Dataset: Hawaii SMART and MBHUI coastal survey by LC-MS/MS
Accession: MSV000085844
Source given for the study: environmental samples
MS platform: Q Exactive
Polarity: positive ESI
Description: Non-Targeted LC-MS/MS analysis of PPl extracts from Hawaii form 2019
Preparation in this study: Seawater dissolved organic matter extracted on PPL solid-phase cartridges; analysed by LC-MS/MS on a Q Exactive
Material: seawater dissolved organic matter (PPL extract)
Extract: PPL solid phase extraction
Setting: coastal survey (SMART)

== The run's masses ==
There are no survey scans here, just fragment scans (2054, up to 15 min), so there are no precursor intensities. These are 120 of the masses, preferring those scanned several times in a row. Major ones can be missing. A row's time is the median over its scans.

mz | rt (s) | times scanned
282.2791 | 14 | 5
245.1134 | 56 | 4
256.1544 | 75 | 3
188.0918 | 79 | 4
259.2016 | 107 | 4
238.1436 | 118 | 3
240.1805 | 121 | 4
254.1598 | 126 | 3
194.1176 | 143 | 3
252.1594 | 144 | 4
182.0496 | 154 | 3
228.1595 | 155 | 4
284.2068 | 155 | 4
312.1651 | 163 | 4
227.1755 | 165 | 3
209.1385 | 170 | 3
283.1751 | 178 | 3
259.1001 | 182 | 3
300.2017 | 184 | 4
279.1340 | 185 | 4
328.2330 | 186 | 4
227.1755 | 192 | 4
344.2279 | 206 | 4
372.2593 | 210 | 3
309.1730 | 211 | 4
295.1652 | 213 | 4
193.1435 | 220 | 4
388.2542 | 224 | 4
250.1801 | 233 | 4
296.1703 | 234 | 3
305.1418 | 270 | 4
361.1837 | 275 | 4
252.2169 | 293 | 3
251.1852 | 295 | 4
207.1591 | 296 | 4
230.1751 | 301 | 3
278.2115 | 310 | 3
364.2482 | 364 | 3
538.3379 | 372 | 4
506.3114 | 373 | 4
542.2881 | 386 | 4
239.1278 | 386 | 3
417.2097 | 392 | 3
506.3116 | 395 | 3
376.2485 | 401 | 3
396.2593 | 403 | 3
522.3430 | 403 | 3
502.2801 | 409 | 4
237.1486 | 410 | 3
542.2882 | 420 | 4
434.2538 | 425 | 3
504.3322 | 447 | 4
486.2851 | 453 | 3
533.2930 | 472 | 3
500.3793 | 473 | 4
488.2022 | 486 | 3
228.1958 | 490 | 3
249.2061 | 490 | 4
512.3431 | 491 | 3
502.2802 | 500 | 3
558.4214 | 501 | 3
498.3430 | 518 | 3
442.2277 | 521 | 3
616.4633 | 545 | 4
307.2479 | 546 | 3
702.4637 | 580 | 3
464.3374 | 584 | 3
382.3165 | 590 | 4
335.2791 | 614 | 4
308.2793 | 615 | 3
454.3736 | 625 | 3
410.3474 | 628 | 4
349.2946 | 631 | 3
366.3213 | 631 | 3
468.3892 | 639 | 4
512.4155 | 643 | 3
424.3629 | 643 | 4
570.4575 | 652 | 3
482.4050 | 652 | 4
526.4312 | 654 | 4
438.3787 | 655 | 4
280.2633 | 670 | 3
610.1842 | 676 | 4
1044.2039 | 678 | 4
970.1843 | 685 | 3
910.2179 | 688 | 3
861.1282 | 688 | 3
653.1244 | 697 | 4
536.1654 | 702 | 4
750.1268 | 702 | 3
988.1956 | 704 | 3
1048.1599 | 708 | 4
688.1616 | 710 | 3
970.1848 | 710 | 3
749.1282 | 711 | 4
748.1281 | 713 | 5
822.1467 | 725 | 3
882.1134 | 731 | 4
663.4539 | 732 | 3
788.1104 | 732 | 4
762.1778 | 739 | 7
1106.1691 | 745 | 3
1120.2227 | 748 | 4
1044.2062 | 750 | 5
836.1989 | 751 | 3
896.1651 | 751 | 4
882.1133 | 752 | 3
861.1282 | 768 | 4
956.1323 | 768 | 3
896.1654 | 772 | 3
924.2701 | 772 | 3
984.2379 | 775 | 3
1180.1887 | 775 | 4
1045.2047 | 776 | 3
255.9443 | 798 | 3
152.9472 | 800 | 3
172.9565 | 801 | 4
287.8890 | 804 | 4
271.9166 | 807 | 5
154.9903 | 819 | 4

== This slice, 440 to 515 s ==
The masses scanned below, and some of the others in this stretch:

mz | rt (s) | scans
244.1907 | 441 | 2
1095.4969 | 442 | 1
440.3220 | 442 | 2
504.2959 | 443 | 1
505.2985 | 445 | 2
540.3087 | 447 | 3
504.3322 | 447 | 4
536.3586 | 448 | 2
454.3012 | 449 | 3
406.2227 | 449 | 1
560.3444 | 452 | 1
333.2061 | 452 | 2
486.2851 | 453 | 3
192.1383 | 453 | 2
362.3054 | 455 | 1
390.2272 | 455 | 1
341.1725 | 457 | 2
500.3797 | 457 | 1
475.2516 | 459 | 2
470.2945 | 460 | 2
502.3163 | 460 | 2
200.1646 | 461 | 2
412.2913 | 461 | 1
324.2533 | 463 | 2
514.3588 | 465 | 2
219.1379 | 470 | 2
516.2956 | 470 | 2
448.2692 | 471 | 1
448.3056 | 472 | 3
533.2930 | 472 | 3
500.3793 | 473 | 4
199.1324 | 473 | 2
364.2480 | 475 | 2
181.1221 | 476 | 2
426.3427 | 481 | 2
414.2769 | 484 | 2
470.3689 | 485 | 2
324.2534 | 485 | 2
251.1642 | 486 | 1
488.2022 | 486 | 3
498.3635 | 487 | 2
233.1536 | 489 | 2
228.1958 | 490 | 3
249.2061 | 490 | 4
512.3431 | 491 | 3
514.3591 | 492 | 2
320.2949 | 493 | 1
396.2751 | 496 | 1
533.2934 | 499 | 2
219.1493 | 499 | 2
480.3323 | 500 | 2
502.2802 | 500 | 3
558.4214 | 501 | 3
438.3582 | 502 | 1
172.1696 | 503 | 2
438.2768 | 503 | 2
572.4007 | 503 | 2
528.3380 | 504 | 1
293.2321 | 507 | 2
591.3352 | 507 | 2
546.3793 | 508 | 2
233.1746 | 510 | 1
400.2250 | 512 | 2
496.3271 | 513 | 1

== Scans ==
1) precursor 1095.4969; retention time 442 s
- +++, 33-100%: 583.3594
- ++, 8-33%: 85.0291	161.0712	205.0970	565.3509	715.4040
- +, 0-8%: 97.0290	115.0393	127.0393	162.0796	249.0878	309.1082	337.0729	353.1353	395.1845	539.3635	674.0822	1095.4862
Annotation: Low-mass fragments fit 97.0290 C5H5O2+, 85.0291 C4H5O2+.

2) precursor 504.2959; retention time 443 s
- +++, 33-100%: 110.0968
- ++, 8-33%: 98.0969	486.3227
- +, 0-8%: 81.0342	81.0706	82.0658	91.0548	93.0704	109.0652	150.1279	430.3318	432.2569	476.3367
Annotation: Ion formula C28H42NO7+; adduct and structure open. This ion alone may not settle the call. Estimated probability 0.90.
Peak assignments: 110.0968 C7H12N+; 98.0969 C6H12N+; 93.0704 C7H9+

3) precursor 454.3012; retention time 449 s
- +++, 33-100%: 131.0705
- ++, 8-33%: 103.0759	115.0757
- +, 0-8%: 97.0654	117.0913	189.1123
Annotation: Tentative composition C21H44NO9+. Estimated probability 0.66.
Peak assignments: 131.0705 C6H11O3+; 115.0757 C6H11O2+; 103.0759 C5H11O2+

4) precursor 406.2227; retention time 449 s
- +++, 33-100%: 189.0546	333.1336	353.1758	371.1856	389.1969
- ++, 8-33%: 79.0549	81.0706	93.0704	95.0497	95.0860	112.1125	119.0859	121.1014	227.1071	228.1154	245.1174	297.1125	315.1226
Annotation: Ion formula C22H32NO6+; adduct and structure open. Estimated probability 1.00.
Peak assignments: 389.1969 C22H29O6+ (loss of NH3); 371.1856 C22H27O5+ (loss of H2O + NH3); 353.1758 C22H25O4+ (loss of 2 H2O + NH3); 333.1336 C18H21O6+ (loss of C4H11N); 245.1174 C15H17O3+; 228.1154 C15H16O2+•; 227.1071 C15H15O2+; 189.0546 C11H9O3+; 121.1014 C9H13+; 119.0859 C9H11+; 95.0860 C7H11+; 95.0497 C6H7O+; 93.0704 C7H9+; 81.0706 C6H9+; 79.0549 C6H7+

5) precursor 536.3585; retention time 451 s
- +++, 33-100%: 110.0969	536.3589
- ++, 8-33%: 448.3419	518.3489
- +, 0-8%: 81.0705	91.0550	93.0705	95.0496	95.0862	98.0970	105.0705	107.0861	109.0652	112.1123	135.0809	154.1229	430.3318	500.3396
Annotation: Ion formula C30H50NO7+; adduct and structure open. Estimated probability 0.99.
Peak assignments: 536.3589 precursor; 518.3489 C30H48NO6+ (loss of H2O); 500.3396 C30H46NO5+ (loss of 2 H2O); 448.3419 C27H46NO4+ (loss of C3H4O3); 430.3318 C27H44NO3+; 110.0969 C7H12N+; 109.0652 C7H9O+; 98.0970 C6H12N+; 95.0862 C7H11+; 93.0705 C7H9+; 81.0705 C6H9+

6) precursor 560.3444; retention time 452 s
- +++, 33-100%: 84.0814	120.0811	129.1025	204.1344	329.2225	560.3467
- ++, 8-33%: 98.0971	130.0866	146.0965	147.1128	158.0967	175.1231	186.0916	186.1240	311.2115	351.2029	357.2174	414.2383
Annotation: Ion formula C29H46N5O6+; adduct and structure open. Estimated probability 0.93.
Peak assignments: 560.3467 precursor; 414.2383 C23H32N3O4+; 357.2174 C21H29N2O3+; 351.2029 C17H27N4O4+; 329.2225 C20H29N2O2+; 204.1344 C8H18N3O3+; 186.1240 C8H16N3O2+; 186.0916 C12H12NO+; 175.1231 C11H15N2+; 158.0967 C11H12N+; 147.1128 C6H15N2O2+; 146.0965 C10H12N+; 130.0866 C6H12NO2+; 129.1025 C6H13N2O+; 120.0811 C8H10N+; 98.0971 C6H12N+; 84.0814 C5H10N+

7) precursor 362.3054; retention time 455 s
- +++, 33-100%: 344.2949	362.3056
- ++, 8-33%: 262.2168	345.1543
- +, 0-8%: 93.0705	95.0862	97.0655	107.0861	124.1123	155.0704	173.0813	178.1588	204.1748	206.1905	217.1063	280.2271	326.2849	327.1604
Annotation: Ion formula C23H40NO2+; adduct and structure open. Estimated probability 1.00.
Peak assignments: 362.3056 precursor; 344.2949 C23H38NO+ (loss of H2O); 280.2271 C17H30NO2+ (loss of C6H10); 262.2168 C17H28NO+; 206.1905 C14H24N+; 204.1748 C14H22N+; 178.1588 C12H20N+; 93.0705 C7H9+

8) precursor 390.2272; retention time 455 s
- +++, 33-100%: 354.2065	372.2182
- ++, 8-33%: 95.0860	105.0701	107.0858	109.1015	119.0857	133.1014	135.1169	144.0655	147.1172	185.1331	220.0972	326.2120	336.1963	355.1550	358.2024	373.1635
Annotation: Ion formula C22H32NO5+; adduct and structure open. Estimated probability 1.00.
Peak assignments: 372.2182 C22H30NO4+ (loss of H2O); 358.2024 C21H28NO4+ (loss of CH4O); 354.2065 C22H28NO3+ (loss of 2 H2O); 336.1963 C22H26NO2+ (loss of 3 H2O); 326.2120 C21H28NO2+ (loss of CH2O2 + H2O); 220.0972 C12H14NO3+; 185.1331 C14H17+; 147.1172 C11H15+; 144.0655 C6H10NO3+; 135.1169 C10H15+; 133.1014 C10H13+; 119.0857 C9H11+; 109.1015 C8H13+; 107.0858 C8H11+; 105.0701 C8H9+; 95.0860 C7H11+

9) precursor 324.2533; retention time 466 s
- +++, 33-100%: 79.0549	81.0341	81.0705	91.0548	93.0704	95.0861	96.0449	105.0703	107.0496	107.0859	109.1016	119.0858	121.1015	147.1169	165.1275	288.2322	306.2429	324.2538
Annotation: Ion formula C19H34NO3+; adduct and structure open. Estimated probability 1.00.
Peak assignments: 324.2538 precursor; 306.2429 C19H32NO2+ (loss of H2O); 288.2322 C19H30NO+ (loss of 2 H2O); 165.1275 C11H17O+; 147.1169 C11H15+; 121.1015 C9H13+; 119.0858 C9H11+; 109.1016 C8H13+; 107.0859 C8H11+; 107.0496 C7H7O+; 105.0703 C8H9+; 96.0449 C5H6NO+; 95.0861 C7H11+; 93.0704 C7H9+; 91.0548 C7H7+; 81.0705 C6H9+; 81.0341 C5H5O+; 79.0549 C6H7+

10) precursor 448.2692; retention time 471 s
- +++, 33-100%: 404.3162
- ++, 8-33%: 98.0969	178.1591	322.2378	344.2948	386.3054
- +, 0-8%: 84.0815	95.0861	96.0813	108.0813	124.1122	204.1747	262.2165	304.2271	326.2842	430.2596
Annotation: Tentative composition C25H38NO6+.

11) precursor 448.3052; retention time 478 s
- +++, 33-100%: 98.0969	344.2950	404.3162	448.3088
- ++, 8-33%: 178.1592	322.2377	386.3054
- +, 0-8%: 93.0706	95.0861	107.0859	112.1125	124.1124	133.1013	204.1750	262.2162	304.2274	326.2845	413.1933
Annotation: Ion formula C26H42NO5+; adduct and structure open. Estimated probability 0.99.
Peak assignments: 448.3088 precursor; 404.3162 C25H42NO3+ (loss of CO2); 386.3054 C25H40NO2+ (loss of CH2O3); 344.2950 C23H38NO+; 322.2377 C19H32NO3+; 262.2162 C17H28NO+; 204.1750 C14H22N+; 178.1592 C12H20N+; 124.1124 C8H14N+; 98.0969 C6H12N+

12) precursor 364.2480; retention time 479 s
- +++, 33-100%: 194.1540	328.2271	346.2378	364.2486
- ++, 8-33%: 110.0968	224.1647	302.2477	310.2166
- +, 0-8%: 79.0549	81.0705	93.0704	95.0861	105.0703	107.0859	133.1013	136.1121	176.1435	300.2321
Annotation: Tentative composition C21H34NO4+. A better scan would help confirm this. Estimated probability 0.88.
Peak assignments: 364.2486 precursor; 346.2378 C21H32NO3+ (loss of H2O); 328.2271 C21H30NO2+ (loss of 2 H2O); 310.2166 C21H28NO+ (loss of 3 H2O); 302.2477 C20H32NO+ (loss of CH2O3); 300.2321 C20H30NO+ (loss of CH2O2 + H2O); 224.1647 C13H22NO2+; 194.1540 C12H20NO+; 176.1435 C12H18N+; 136.1121 C9H14N+; 133.1013 C10H13+; 110.0968 C7H12N+; 107.0859 C8H11+; 105.0703 C8H9+; 95.0861 C7H11+; 93.0704 C7H9+; 81.0705 C6H9+; 79.0549 C6H7+

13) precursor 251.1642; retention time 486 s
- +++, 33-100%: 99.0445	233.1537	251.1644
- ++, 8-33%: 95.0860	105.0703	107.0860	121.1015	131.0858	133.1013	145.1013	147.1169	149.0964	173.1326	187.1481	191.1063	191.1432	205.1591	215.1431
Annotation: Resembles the [M+H]+ spectrum of Damsin (C=C1C(=O)OC2C1CCC(C)C1CCC(=O)C12C, m/z 249.1485); the precursor differs by +H2. Ion C15H23O3+, neutral C15H22O3. Treat the relationship as a lead only.
Peak assignments: 251.1644 precursor; 233.1537 C15H21O2+ (loss of H2O); 215.1431 C15H19O+ (loss of 2 H2O); 205.1591 C14H21O+ (loss of CH2O2); 191.1432 C13H19O+ (loss of C2H4O2); 191.1063 C12H15O2+ (loss of C3H8O); 187.1481 C14H19+ (loss of CH2O2 + H2O); 173.1326 C13H17+ (loss of C2H6O3); 149.0964 C10H13O+; 147.1169 C11H15+; 145.1013 C11H13+; 133.1013 C10H13+; 131.0858 C10H11+; 121.1015 C9H13+; 107.0860 C8H11+; 105.0703 C8H9+; 95.0860 C7H11+

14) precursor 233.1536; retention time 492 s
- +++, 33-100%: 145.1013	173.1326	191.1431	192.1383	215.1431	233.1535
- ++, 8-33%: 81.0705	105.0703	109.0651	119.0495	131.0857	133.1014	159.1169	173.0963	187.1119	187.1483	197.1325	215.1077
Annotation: Appears at about the same time as scan 13, and together they fit one molecule, C15H22O3, as [M+H]+ there and [M+H-H2O]+ here. That would make the ion C15H21O2+.
Peak assignments: 233.1535 precursor; 215.1431 C15H19O+ (loss of H2O); 197.1325 C15H17+ (loss of 2 H2O); 191.1431 C13H19O+ (loss of C2H2O); 187.1483 C14H19+ (loss of CH2O2); 187.1119 C13H15O+ (loss of C2H6O); 173.1326 C13H17+ (loss of C2H4O2); 173.0963 C12H13O+ (loss of C3H8O); 159.1169 C12H15+ (loss of C3H6O2); 145.1013 C11H13+ (loss of C4H8O2); 133.1014 C10H13+; 131.0857 C10H11+; 119.0495 C8H7O+; 109.0651 C7H9O+; 105.0703 C8H9+; 81.0705 C6H9+

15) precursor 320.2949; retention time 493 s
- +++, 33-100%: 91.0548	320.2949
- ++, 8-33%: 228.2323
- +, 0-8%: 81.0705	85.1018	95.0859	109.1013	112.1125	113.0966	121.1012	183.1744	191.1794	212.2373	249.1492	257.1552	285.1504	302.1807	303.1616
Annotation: Ion formula C21H38NO+; adduct and structure open. Estimated probability 1.00. Likely class: Benzene and substituted derivatives.
Peak assignments: 320.2949 precursor; 228.2323 C14H30NO+ (loss of C7H8); 212.2373 C14H30N+; 191.1794 C14H23+; 183.1744 C12H23O+; 113.0966 C7H13O+; 112.1125 C7H14N+; 91.0548 C7H7+; 85.1018 C6H13+

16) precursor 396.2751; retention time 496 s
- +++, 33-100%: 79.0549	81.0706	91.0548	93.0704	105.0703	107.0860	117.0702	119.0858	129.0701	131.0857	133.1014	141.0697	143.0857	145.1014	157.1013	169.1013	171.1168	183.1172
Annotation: Formula candidates: C22H38NO5+, score 0.87. Under C22H38NO5+: fragment formulas: 183.1172 C14H15+, 171.1168 C13H15+, 169.1013 C13H13+, 157.1013 C12H13+, 145.1014 C11H13+, 143.0857 C11H11+, 141.0697 C11H9+, 133.1014 C10H13+, 131.0857 C10H11+, 129.0701 C10H9+, 119.0858 C9H11+, 117.0702 C9H9+, 107.0860 C8H11+, 105.0703 C8H9+, 93.0704 C7H9+, 91.0548 C7H7+, 81.0706 C6H9+, 79.0549 C6H7+.

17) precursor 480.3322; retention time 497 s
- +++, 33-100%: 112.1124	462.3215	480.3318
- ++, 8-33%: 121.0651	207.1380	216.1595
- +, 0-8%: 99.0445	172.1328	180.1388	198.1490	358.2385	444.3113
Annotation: Ion formula C27H46NO6+; adduct and structure open. Estimated probability 0.95. Likely class: Steroids and steroid derivatives.
Peak assignments: 480.3318 precursor; 462.3215 C27H44NO5+ (loss of H2O); 444.3113 C27H42NO4+ (loss of 2 H2O); 216.1595 C11H22NO3+; 207.1380 C13H19O2+; 198.1490 C11H20NO2+; 121.0651 C8H9O+; 112.1124 C7H14N+

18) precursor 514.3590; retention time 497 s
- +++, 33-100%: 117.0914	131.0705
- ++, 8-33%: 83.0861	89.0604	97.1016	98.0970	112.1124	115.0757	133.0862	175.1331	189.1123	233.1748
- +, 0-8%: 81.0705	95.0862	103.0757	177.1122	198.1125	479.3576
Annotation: Ion formula C24H52NO10+; adduct and structure open. Estimated probability 0.99.
Peak assignments: 233.1748 C12H25O4+; 198.1125 C10H16NO3+; 189.1123 C9H17O4+; 177.1122 C8H17O4+; 175.1331 C9H19O3+; 133.0862 C6H13O3+; 131.0705 C6H11O3+; 117.0914 C6H13O2+; 115.0757 C6H11O2+; 103.0757 C5H11O2+; 97.1016 C7H13+; 95.0862 C7H11+; 89.0604 C4H9O2+; 83.0861 C6H11+; 81.0705 C6H9+

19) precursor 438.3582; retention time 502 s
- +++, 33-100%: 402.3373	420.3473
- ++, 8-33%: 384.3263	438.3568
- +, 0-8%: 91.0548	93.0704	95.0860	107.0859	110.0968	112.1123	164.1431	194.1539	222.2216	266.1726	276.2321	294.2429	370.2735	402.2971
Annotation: Ion C26H48NO4+, likely [M+H]+ of C26H47NO4; structure open. Estimated probability 0.98.
Peak assignments: 438.3568 precursor; 420.3473 C26H46NO3+ (loss of H2O); 402.3373 C26H44NO2+ (loss of 2 H2O); 384.3263 C26H42NO+ (loss of 3 H2O); 294.2429 C18H32NO2+; 276.2321 C18H30NO+; 194.1539 C12H20NO+; 164.1431 C11H18N+; 112.1123 C7H14N+; 110.0968 C7H12N+; 95.0860 C7H11+
Structure candidates for C26H47NO4 [M+H]+, most likely first: CCCCCC(O)C=CC=C(CCCO)CCCCC1NC(C)CCCC1CC(=O)O (in silico) 10%; CCCCCC(O)C=CC=C(CCCCC1NC(C)CCCC1CC=O)CC(O)CO (in silico) 3%; none of these 87%

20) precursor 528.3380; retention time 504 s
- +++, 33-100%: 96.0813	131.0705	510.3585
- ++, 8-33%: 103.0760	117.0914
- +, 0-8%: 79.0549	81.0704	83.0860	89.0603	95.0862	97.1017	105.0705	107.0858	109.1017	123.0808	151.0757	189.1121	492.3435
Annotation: Ion formula C24H50NO11+; adduct and structure open. Estimated probability 0.96.
Peak assignments: 189.1121 C9H17O4+; 131.0705 C6H11O3+; 117.0914 C6H13O2+; 103.0760 C5H11O2+; 95.0862 C7H11+; 89.0603 C4H9O2+; 83.0860 C6H11+; 81.0704 C6H9+

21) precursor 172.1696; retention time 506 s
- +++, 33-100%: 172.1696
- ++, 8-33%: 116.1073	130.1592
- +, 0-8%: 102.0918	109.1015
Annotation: Ion C10H22NO+, likely [M+H]+ of C10H21NO; structure open. Estimated probability 0.98. Likely class: Carboxylic acids and derivatives.
Peak assignments: 172.1696 precursor; 130.1592 C8H20N+ (loss of C2H2O); 116.1073 C6H14NO+ (loss of C4H8); 109.1015 C8H13+; 102.0918 C5H12NO+ (loss of C5H10)
Structure candidates for C10H21NO [M+H]+, most likely first: N,N-Dibutylacetamide, CCCCN(CCCC)C(C)=O 17%; none of these 83%

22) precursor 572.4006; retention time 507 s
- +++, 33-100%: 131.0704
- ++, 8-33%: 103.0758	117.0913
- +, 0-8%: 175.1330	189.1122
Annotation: Ion C27H58NO11+, likely [M+NH4]+ of C27H54O11; structure open. Estimated probability 0.99.
Peak assignments: 189.1122 C9H17O4+; 175.1330 C9H19O3+; 131.0704 C6H11O3+; 117.0913 C6H13O2+; 103.0758 C5H11O2+
Structure candidates for C27H54O11 [M+NH4]+, most likely first: CC(O)COC(C)COC(C)COC(C)COC(C)COC(C)COC(C)COC(C)COC(C)C(=O)O (in silico) 21%; CC(O)COC(C)COC(C)COC(C)C(=O)OC(C)COC(C)COC(C)COC(C)COC(C)CO 6%; CC(O)COC(C)COC(C)COC(C)COC(C)COC(C)COC(C)COC(C)COCCC(=O)O 4%; none of these 69%

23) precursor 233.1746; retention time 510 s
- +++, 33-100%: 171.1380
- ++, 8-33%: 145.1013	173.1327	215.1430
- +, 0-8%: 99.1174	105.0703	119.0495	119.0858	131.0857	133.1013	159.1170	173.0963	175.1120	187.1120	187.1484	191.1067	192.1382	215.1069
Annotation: Ion C12H25O4+, likely [M+H]+ of C12H24O4; structure open. Estimated probability 0.99.
Peak assignments: 171.1380 C10H19O2+ (loss of C2H6O2); 145.1013 C11H13+; 133.1013 C10H13+; 131.0857 C10H11+; 119.0858 C9H11+; 105.0703 C8H9+

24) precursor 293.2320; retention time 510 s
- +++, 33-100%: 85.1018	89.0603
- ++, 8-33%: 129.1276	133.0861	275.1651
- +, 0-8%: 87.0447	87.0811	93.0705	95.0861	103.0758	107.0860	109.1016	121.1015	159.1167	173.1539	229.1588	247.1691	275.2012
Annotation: Ion C15H33O5+, likely [M+H]+ of C15H32O5; structure open. Estimated probability 0.99.
Peak assignments: 173.1539 C10H21O2+; 159.1167 C12H15+; 133.0861 C6H13O3+; 129.1276 C8H17O+; 121.1015 C9H13+; 109.1016 C8H13+; 107.0860 C8H11+; 103.0758 C5H11O2+; 95.0861 C7H11+; 93.0705 C7H9+; 89.0603 C4H9O2+; 87.0811 C5H11O+; 87.0447 C4H7O2+; 85.1018 C6H13+

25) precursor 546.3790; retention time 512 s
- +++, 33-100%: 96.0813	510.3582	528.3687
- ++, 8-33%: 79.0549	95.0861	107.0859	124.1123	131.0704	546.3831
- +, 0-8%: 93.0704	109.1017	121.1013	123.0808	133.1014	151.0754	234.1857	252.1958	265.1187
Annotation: Ion formula C32H52NO6+; adduct and structure open. Estimated probability 0.98.
Peak assignments: 546.3831 precursor; 528.3687 C32H50NO5+ (loss of H2O); 510.3582 C32H48NO4+ (loss of 2 H2O); 252.1958 C15H26NO2+; 234.1857 C15H24NO+; 151.0754 C9H11O2+; 133.1014 C10H13+; 131.0704 C6H11O3+; 124.1123 C8H14N+; 123.0808 C8H11O+; 121.1013 C9H13+; 109.1017 C8H13+; 107.0859 C8H11+; 96.0813 C6H10N+; 95.0861 C7H11+; 93.0704 C7H9+; 79.0549 C6H7+

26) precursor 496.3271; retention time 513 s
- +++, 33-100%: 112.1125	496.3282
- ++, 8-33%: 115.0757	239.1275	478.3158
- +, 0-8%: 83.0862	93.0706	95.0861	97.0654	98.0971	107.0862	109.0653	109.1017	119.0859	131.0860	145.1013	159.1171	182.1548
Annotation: Tentative composition C27H46NO7+. Estimated probability 0.84.
Peak assignments: 496.3282 precursor; 478.3158 C27H44NO6+ (loss of H2O); 239.1275 C13H19O4+; 115.0757 C6H11O2+; 112.1125 C7H14N+; 97.0654 C6H9O+

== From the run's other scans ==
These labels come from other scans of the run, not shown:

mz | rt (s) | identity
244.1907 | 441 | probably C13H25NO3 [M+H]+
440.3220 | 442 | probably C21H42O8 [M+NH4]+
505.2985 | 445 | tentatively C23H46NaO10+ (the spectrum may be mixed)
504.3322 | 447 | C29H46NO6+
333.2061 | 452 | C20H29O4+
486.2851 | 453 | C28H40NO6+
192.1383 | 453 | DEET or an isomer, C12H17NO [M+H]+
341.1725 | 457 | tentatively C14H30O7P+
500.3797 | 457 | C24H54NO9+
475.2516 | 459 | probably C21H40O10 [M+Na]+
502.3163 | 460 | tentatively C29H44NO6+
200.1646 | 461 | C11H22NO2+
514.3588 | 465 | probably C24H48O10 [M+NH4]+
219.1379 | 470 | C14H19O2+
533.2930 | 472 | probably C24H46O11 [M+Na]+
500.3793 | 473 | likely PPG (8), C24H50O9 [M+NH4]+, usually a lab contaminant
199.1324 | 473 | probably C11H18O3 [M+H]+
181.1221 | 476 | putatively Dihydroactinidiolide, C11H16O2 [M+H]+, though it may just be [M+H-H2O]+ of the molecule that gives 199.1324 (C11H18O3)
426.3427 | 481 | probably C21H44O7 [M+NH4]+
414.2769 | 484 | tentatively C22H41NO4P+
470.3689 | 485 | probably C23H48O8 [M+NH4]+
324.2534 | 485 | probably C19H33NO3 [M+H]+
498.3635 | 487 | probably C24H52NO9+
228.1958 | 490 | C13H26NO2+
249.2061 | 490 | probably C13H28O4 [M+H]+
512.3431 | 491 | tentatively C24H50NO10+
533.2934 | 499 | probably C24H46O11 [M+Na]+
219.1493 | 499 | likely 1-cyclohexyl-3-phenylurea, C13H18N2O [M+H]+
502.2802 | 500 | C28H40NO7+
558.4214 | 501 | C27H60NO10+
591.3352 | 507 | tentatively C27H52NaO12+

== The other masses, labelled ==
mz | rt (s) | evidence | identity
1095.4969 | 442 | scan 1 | unlabelled
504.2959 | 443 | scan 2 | probably C28H42NO7+
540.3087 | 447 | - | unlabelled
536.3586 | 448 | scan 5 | C30H50NO7+
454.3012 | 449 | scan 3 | tentatively C21H44NO9+
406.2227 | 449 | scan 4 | C22H32NO6+
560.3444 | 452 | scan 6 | C29H46N5O6+
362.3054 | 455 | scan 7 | C23H40NO2+
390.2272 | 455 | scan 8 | C22H32NO5+
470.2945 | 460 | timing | probably [M+NH4]+ of the molecule that gives 475.2516 (C21H40O10)
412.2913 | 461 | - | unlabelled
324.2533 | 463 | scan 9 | C19H34NO3+
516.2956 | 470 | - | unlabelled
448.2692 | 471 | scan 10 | tentatively C25H38NO6+
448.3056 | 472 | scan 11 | C26H42NO5+
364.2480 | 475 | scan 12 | tentatively C21H34NO4+
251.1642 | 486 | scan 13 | probably C15H22O3 [M+H]+
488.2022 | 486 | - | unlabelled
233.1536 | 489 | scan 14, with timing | probably [M+H-H2O]+ of the molecule that gives 251.1642 (C15H22O3)
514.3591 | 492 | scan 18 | C24H52NO10+
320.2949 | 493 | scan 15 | C21H38NO+
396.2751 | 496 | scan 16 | unlabelled
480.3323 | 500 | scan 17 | C27H46NO6+
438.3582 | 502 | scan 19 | probably C26H47NO4 [M+H]+
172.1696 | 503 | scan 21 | probably C10H21NO [M+H]+
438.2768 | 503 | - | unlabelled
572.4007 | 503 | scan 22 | probably C27H54O11 [M+NH4]+
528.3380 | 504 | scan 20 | C24H50NO11+
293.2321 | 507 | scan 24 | probably C15H32O5 [M+H]+
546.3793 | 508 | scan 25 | C32H52NO6+
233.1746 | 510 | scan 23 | probably C12H24O4 [M+H]+
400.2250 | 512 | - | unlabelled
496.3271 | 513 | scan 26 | tentatively C27H46NO7+

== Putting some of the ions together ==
- At 459 s, 2 masses probably come from one molecule, C21H40O10: 475.2516 [M+Na]+ and 470.2945 [M+NH4]+.
- At 486 s, 2 masses probably come from one molecule, C15H22O3: 251.1642 [M+H]+ and 233.1536 [M+H-H2O]+.